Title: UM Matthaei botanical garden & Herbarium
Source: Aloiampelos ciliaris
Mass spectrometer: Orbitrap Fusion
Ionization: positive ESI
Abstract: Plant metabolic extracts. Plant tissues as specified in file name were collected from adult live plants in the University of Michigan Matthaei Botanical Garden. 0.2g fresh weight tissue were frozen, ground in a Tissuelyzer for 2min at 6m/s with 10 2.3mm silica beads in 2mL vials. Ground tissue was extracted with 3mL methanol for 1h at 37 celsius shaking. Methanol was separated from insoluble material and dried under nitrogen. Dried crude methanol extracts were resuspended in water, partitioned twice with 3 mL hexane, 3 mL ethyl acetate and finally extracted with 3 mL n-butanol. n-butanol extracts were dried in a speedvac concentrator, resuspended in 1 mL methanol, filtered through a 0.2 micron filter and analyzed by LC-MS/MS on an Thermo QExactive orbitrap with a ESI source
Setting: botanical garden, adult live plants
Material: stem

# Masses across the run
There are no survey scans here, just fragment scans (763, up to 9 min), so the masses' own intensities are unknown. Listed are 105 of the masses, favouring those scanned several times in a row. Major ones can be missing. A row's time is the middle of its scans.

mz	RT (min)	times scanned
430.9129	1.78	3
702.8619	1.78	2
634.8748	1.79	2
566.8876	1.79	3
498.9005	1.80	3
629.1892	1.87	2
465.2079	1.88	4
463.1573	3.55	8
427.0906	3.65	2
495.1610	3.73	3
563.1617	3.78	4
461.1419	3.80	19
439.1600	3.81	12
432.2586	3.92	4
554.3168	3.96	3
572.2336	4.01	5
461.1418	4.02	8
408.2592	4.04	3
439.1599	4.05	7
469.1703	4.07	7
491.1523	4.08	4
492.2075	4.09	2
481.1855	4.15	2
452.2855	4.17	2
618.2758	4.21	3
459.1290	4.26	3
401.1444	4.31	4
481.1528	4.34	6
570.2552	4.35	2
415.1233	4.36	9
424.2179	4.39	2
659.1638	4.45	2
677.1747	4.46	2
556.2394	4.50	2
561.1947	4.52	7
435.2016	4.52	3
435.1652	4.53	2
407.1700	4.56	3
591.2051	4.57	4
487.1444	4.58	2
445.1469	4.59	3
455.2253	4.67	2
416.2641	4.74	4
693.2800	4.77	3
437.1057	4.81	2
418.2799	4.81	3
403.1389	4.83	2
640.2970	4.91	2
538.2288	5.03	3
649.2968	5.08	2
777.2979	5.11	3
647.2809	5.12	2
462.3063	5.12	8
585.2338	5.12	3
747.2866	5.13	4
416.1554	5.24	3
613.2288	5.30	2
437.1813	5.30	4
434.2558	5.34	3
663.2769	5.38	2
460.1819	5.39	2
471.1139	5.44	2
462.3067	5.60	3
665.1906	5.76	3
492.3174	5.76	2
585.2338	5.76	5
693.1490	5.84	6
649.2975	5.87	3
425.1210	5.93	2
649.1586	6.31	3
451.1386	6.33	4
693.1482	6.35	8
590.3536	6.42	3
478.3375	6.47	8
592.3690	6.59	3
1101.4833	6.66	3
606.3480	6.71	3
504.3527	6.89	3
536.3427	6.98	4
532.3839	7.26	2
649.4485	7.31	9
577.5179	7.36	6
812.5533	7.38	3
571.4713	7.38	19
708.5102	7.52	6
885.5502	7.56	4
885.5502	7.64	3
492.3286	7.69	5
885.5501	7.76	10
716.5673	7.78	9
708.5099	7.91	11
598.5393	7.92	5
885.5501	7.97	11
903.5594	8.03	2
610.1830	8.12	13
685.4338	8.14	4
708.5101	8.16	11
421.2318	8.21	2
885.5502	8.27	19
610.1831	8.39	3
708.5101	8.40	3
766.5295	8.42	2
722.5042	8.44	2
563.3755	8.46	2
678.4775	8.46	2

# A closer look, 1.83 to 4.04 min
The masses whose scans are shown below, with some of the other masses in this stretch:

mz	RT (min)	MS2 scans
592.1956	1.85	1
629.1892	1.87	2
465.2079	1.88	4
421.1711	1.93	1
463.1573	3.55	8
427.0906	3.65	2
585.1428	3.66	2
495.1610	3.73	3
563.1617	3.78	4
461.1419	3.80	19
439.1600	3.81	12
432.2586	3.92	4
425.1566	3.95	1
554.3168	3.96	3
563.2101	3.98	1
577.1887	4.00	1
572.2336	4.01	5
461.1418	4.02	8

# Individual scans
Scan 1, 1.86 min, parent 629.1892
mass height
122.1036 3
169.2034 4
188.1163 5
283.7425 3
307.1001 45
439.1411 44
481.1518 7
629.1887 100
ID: Ion C22H38NaO19+, likely [M+Na]+ of C22H38O19; structure open. (p = 0.96). Class: Organooxygen compounds.
Possible structures for C22H38O19 [M+Na]+ (probability): 0.45 COC1C(C(=O)O)OC(OC2C(OC3COC(OC(CO)C(O)C(O)CO)C(O)C3O)OCC(O)C2O)C(O)C1O | 0.55 something else
Assigned peaks: 307.1001 C10H20NaO9+ | 439.1411 C15H28NaO13+ | 481.1518 C17H30NaO14+ | 629.1887 C22H38NaO19+ (precursor)

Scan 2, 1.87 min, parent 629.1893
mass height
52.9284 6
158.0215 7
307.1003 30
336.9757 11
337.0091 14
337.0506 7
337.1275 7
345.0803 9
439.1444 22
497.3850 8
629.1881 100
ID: Ion formula probably C22H38NaO19+. (p = 0.77).
Possible structures for C22H38O19 [M+Na]+ (probability): 0.35 COC1C(C(=O)O)OC(OC2C(OC3COC(OC(CO)C(O)C(O)CO)C(O)C3O)OCC(O)C2O)C(O)C1O | 0.65 something else
Assigned peaks: 158.0215 C6H6O5+• | 307.1003 C10H20NaO9+ | 629.1881 C22H38NaO19+ (precursor)

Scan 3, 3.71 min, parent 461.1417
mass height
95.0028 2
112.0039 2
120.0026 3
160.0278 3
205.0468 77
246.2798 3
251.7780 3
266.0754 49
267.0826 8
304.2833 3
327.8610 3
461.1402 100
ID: Ion C21H26NaO10+, likely [M+Na]+ of C21H26O10; structure open. This ion alone may not settle the call. (p = 0.92).
Assigned peaks: 205.0468 C9H10NaO4+ | 266.0754 C11H15NaO6+• | 461.1402 C21H26NaO10+ (precursor)

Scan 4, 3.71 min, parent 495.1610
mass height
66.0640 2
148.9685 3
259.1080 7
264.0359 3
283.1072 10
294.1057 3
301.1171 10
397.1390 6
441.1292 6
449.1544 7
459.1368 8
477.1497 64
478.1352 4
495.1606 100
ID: Ion formula probably C25H28NaO9+. This ion alone may not settle the call.

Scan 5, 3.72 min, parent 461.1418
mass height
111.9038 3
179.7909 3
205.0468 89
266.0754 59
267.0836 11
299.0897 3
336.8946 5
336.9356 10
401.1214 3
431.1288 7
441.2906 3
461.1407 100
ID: Ion C21H26NaO10+, likely [M+Na]+ of C21H26O10; structure open. (p = 0.87).
Possible structures for C21H26O10 [M+Na]+ (probability): 0.23 COc1cc(C(=O)C(CO)Oc2c(OC)cc(C(O)C(O)CO)cc2OC)ccc1O (in silico) | 0.77 something else
Assigned peaks: 205.0468 C9H10NaO4+ | 266.0754 C11H15NaO6+• | 267.0836 C11H16NaO6+ | 461.1407 C21H26NaO10+ (precursor)

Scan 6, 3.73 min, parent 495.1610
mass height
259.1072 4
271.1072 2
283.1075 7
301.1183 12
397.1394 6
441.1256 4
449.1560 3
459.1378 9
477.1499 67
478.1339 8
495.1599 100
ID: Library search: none. No confident formula. Neutral losses: NH3 to 478.1339, H2O to 477.1499.

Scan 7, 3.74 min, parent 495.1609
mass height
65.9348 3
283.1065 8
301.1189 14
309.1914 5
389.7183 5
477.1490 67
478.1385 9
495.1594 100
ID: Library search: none. Candidate ion formulas, none certain: C18H33NaO12P+ 0.15.

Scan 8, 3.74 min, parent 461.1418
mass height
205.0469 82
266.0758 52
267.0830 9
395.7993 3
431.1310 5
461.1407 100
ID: Ion C21H26NaO10+, likely [M+Na]+ of C21H26O10; structure open. (p = 0.88).
Possible structures for C21H26O10 [M+Na]+ (probability): 0.23 COc1cc(C(=O)C(CO)Oc2c(OC)cc(C(O)C(O)CO)cc2OC)ccc1O (in silico) | 0.77 something else
Assigned peaks: 205.0469 C9H10NaO4+ | 266.0758 C11H15NaO6+• | 267.0830 C11H16NaO6+ | 431.1310 C20H24NaO9+ | 461.1407 C21H26NaO10+ (precursor)

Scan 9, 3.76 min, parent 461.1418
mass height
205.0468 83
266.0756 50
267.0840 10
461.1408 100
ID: Ion C21H26NaO10+, likely [M+Na]+ of C21H26O10; structure open. (p = 0.88).
Possible structures for C21H26O10 [M+Na]+ (probability): 0.23 COc1cc(C(=O)C(CO)Oc2c(OC)cc(C(O)C(O)CO)cc2OC)ccc1O (in silico) | 0.77 something else
Assigned peaks: 205.0468 C9H10NaO4+ | 266.0756 C11H15NaO6+• | 267.0840 C11H16NaO6+ | 461.1408 C21H26NaO10+ (precursor)

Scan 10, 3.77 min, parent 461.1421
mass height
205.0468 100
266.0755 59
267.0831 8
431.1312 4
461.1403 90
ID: Ion C21H26NaO10+, likely [M+Na]+ of C21H26O10; structure open. (p = 0.88).
Possible structures for C21H26O10 [M+Na]+ (probability): 0.23 COc1cc(C(=O)C(CO)Oc2c(OC)cc(C(O)C(O)CO)cc2OC)ccc1O (in silico) | 0.77 something else
Assigned peaks: 205.0468 C9H10NaO4+ | 266.0755 C11H15NaO6+• | 267.0831 C11H16NaO6+ | 431.1312 C20H24NaO9+ | 461.1403 C21H26NaO10+ (precursor)

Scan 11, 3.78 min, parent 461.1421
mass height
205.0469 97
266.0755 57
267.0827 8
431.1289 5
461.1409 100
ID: Ion C21H26NaO10+, likely [M+Na]+ of C21H26O10; structure open. (p = 0.88).
Possible structures for C21H26O10 [M+Na]+ (probability): 0.23 COc1cc(C(=O)C(CO)Oc2c(OC)cc(C(O)C(O)CO)cc2OC)ccc1O (in silico) | 0.77 something else
Assigned peaks: 205.0469 C9H10NaO4+ | 266.0755 C11H15NaO6+• | 461.1409 C21H26NaO10+ (precursor)

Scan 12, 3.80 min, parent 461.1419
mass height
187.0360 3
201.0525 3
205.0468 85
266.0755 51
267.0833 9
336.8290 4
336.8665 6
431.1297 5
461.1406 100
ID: Ion C21H26NaO10+, likely [M+Na]+ of C21H26O10; structure open. (p = 0.88).
Possible structures for C21H26O10 [M+Na]+ (probability): 0.23 COc1cc(C(=O)C(CO)Oc2c(OC)cc(C(O)C(O)CO)cc2OC)ccc1O (in silico) | 0.77 something else
Assigned peaks: 205.0468 C9H10NaO4+ | 266.0755 C11H15NaO6+• | 267.0833 C11H16NaO6+ | 431.1297 C20H24NaO9+ | 461.1406 C21H26NaO10+ (precursor)

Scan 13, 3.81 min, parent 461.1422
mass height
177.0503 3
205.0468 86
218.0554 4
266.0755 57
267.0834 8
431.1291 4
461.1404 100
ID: Ion C21H26NaO10+, likely [M+Na]+ of C21H26O10; structure open. (p = 0.88).
Possible structures for C21H26O10 [M+Na]+ (probability): 0.23 COc1cc(C(=O)C(CO)Oc2c(OC)cc(C(O)C(O)CO)cc2OC)ccc1O (in silico) | 0.77 something else
Assigned peaks: 205.0468 C9H10NaO4+ | 266.0755 C11H15NaO6+• | 267.0834 C11H16NaO6+ | 461.1404 C21H26NaO10+ (precursor)

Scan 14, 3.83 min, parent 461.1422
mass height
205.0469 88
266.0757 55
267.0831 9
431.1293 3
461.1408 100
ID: Ion C21H26NaO10+, likely [M+Na]+ of C21H26O10; structure open. (p = 0.88).
Possible structures for C21H26O10 [M+Na]+ (probability): 0.23 COc1cc(C(=O)C(CO)Oc2c(OC)cc(C(O)C(O)CO)cc2OC)ccc1O (in silico) | 0.77 something else
Assigned peaks: 205.0469 C9H10NaO4+ | 266.0757 C11H15NaO6+• | 267.0831 C11H16NaO6+ | 461.1408 C21H26NaO10+ (precursor)

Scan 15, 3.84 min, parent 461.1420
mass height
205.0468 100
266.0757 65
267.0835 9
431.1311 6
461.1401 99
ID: Ion C21H26NaO10+, likely [M+Na]+ of C21H26O10; structure open. (p = 0.88).
Possible structures for C21H26O10 [M+Na]+ (probability): 0.23 COc1cc(C(=O)C(CO)Oc2c(OC)cc(C(O)C(O)CO)cc2OC)ccc1O (in silico) | 0.77 something else
Assigned peaks: 205.0468 C9H10NaO4+ | 266.0757 C11H15NaO6+• | 267.0835 C11H16NaO6+ | 431.1311 C20H24NaO9+ | 461.1401 C21H26NaO10+ (precursor)

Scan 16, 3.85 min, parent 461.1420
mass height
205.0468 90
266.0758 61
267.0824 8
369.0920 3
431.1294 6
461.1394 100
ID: Ion C21H26NaO10+, likely [M+Na]+ of C21H26O10; structure open. (p = 0.88).
Possible structures for C21H26O10 [M+Na]+ (probability): 0.23 COc1cc(C(=O)C(CO)Oc2c(OC)cc(C(O)C(O)CO)cc2OC)ccc1O (in silico) | 0.77 something else
Assigned peaks: 205.0468 C9H10NaO4+ | 266.0758 C11H15NaO6+• | 461.1394 C21H26NaO10+ (precursor)

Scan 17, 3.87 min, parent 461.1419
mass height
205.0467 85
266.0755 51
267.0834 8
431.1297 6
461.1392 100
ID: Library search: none. Candidate ion formulas, none certain: C21H24F3O8+ 0.40.

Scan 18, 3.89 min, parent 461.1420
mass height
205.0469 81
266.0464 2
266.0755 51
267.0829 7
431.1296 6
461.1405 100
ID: Ion C21H26NaO10+, likely [M+Na]+ of C21H26O10; structure open. (p = 0.88).
Possible structures for C21H26O10 [M+Na]+ (probability): 0.23 COc1cc(C(=O)C(CO)Oc2c(OC)cc(C(O)C(O)CO)cc2OC)ccc1O (in silico) | 0.77 something else
Assigned peaks: 205.0469 C9H10NaO4+ | 266.0755 C11H15NaO6+• | 267.0829 C11H16NaO6+ | 431.1296 C20H24NaO9+ | 461.1405 C21H26NaO10+ (precursor)

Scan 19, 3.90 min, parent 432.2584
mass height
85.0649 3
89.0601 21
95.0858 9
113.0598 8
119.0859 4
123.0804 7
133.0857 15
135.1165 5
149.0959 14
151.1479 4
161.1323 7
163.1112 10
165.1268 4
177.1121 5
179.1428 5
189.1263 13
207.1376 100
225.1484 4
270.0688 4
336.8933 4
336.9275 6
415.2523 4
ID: Ion C21H38NO8+, likely [M+NH4]+ of C21H34O8; structure open. (p = 0.76).
Assigned peaks: 89.0601 C4H9O2+ | 95.0858 C7H11+ | 113.0598 C6H9O2+ | 119.0859 C9H11+ | 123.0804 C8H11O+ | 133.0857 C6H13O3+ | 135.1165 C10H15+ | 149.0959 C10H13O+ | 161.1323 C12H17+ | 163.1112 C11H15O+ | 177.1121 C8H17O4+ | 179.1428 C12H19O+ | 207.1376 C13H19O2+ | 225.1484 C13H21O3+

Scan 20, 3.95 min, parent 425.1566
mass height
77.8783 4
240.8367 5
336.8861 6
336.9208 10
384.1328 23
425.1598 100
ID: Ion formula probably C19H30KO8+. This ion alone may not settle the call.

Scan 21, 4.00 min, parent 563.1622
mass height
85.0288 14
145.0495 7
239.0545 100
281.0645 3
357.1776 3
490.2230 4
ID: Ion C23H31O16+, likely [M+H]+ of C23H30O16; structure open. (p = 0.93).
Assigned peaks: 85.0288 C4H5O2+ | 145.0495 C6H9O4+ | 239.0545 C11H11O6+

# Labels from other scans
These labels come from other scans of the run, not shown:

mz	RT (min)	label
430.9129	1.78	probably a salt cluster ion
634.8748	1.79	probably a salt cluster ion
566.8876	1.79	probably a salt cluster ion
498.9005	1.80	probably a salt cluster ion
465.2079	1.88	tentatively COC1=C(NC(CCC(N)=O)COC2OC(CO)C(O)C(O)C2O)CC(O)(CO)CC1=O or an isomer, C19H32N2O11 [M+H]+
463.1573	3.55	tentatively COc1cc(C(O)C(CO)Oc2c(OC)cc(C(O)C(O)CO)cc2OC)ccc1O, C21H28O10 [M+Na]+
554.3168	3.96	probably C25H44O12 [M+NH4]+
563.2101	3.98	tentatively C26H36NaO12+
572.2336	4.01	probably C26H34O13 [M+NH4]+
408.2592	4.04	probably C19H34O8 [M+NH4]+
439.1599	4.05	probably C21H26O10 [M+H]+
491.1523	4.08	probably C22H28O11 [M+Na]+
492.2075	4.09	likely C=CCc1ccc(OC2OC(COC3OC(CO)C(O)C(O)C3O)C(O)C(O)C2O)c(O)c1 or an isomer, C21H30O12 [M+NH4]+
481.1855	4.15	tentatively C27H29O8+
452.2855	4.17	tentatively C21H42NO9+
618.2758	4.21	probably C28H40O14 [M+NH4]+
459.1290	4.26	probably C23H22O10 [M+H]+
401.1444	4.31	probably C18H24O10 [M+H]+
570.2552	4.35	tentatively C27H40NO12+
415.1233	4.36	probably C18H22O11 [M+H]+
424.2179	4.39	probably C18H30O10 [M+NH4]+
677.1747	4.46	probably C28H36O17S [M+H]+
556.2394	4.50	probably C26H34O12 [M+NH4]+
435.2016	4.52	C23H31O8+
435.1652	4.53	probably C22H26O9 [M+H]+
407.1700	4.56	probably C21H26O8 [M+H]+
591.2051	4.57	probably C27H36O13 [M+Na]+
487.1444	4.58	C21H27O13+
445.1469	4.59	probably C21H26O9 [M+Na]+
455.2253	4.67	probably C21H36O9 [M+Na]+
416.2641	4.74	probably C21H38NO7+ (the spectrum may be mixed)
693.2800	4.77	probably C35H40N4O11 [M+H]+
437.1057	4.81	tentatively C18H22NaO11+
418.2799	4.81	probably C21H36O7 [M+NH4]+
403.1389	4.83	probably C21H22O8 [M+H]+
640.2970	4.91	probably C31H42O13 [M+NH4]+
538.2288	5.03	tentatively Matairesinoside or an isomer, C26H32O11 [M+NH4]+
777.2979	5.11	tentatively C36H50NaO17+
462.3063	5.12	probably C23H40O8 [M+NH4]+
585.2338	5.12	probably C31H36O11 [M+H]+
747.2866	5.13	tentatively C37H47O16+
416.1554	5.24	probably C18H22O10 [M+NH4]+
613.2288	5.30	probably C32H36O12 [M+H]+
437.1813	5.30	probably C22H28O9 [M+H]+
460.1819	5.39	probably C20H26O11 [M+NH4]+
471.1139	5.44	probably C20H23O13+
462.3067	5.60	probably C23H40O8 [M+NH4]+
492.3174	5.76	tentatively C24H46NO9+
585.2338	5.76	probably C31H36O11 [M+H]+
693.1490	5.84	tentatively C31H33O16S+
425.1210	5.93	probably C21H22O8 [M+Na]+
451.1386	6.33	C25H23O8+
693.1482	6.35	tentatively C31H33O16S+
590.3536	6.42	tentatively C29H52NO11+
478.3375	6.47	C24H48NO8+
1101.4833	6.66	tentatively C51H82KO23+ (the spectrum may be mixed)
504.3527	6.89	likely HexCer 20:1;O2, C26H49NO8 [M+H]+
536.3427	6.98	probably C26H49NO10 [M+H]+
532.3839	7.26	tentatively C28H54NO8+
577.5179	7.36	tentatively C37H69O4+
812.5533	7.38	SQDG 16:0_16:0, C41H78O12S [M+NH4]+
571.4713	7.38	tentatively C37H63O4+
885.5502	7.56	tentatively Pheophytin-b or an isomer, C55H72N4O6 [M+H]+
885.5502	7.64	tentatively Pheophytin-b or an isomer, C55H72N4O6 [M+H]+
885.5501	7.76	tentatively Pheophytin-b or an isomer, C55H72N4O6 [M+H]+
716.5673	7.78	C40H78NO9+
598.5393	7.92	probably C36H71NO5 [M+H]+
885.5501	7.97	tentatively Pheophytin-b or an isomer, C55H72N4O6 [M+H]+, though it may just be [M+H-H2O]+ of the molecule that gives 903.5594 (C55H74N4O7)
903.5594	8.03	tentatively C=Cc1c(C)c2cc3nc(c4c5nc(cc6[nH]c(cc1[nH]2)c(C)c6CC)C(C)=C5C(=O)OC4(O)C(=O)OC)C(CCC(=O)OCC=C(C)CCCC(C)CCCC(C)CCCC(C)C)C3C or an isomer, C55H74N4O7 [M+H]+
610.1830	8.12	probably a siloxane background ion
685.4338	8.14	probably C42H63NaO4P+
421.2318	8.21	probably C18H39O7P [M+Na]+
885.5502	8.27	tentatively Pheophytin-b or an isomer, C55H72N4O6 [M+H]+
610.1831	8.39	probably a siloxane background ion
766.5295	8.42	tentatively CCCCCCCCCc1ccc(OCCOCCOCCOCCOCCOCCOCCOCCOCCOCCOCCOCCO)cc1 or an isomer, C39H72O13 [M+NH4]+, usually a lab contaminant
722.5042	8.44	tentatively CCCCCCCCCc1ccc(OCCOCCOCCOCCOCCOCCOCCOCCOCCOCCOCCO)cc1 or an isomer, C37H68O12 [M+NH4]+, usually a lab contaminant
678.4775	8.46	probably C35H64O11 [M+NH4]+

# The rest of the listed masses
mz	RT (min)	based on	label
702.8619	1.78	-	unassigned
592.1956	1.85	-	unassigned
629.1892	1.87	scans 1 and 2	probably C22H38O19 [M+Na]+
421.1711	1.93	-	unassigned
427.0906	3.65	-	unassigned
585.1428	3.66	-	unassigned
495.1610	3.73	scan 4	tentatively C25H28NaO9+
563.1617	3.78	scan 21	probably C23H30O16 [M+H]+
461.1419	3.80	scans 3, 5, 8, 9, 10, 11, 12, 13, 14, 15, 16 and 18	probably C21H26O10 [M+Na]+
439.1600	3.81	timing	probably [M+H]+ of the molecule that gives 461.1419 (C21H26O10)
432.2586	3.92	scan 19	probably C21H34O8 [M+NH4]+
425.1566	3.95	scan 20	tentatively C19H30KO8+
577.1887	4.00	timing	probably [M+Na]+ of the molecule that gives 572.2336 (C26H34O13)
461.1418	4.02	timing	probably [M+Na]+ of the molecule that gives 439.1599 (C21H26O10)
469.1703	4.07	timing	probably [M+H]+ of the molecule that gives 491.1523 (C22H28O11)
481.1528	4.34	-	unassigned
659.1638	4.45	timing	probably [M+H-H2O]+ of the molecule that gives 677.1747 (C28H36O17S)
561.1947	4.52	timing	probably [M+Na]+ of the molecule that gives 556.2394 (C26H34O12)
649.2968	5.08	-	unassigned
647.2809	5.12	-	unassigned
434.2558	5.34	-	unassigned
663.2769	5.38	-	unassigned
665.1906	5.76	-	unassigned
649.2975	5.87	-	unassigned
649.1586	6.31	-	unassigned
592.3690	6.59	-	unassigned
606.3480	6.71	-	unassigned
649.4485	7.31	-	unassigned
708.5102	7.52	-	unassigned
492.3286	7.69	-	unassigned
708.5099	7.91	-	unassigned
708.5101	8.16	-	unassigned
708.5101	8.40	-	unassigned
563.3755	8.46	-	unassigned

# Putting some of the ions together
- At 3.80 min, 2 masses probably come from one molecule, C21H26O10: 461.1419 [M+Na]+ and 439.1600 [M+H]+.
- At 4.01 min, 2 masses probably come from one molecule, C26H34O13: 572.2336 [M+NH4]+ and 577.1887 [M+Na]+.
- At 4.05 min, 2 masses probably come from one molecule, C21H26O10: 439.1599 [M+H]+ and 461.1418 [M+Na]+.
- At 4.08 min, 2 masses probably come from one molecule, C22H28O11: 491.1523 [M+Na]+ and 469.1703 [M+H]+.
- At 4.46 min, 2 masses probably come from one molecule, C28H36O17S: 677.1747 [M+H]+ and 659.1638 [M+H-H2O]+.
- At 4.50 min, 2 masses probably come from one molecule, C26H34O12: 556.2394 [M+NH4]+ and 561.1947 [M+Na]+.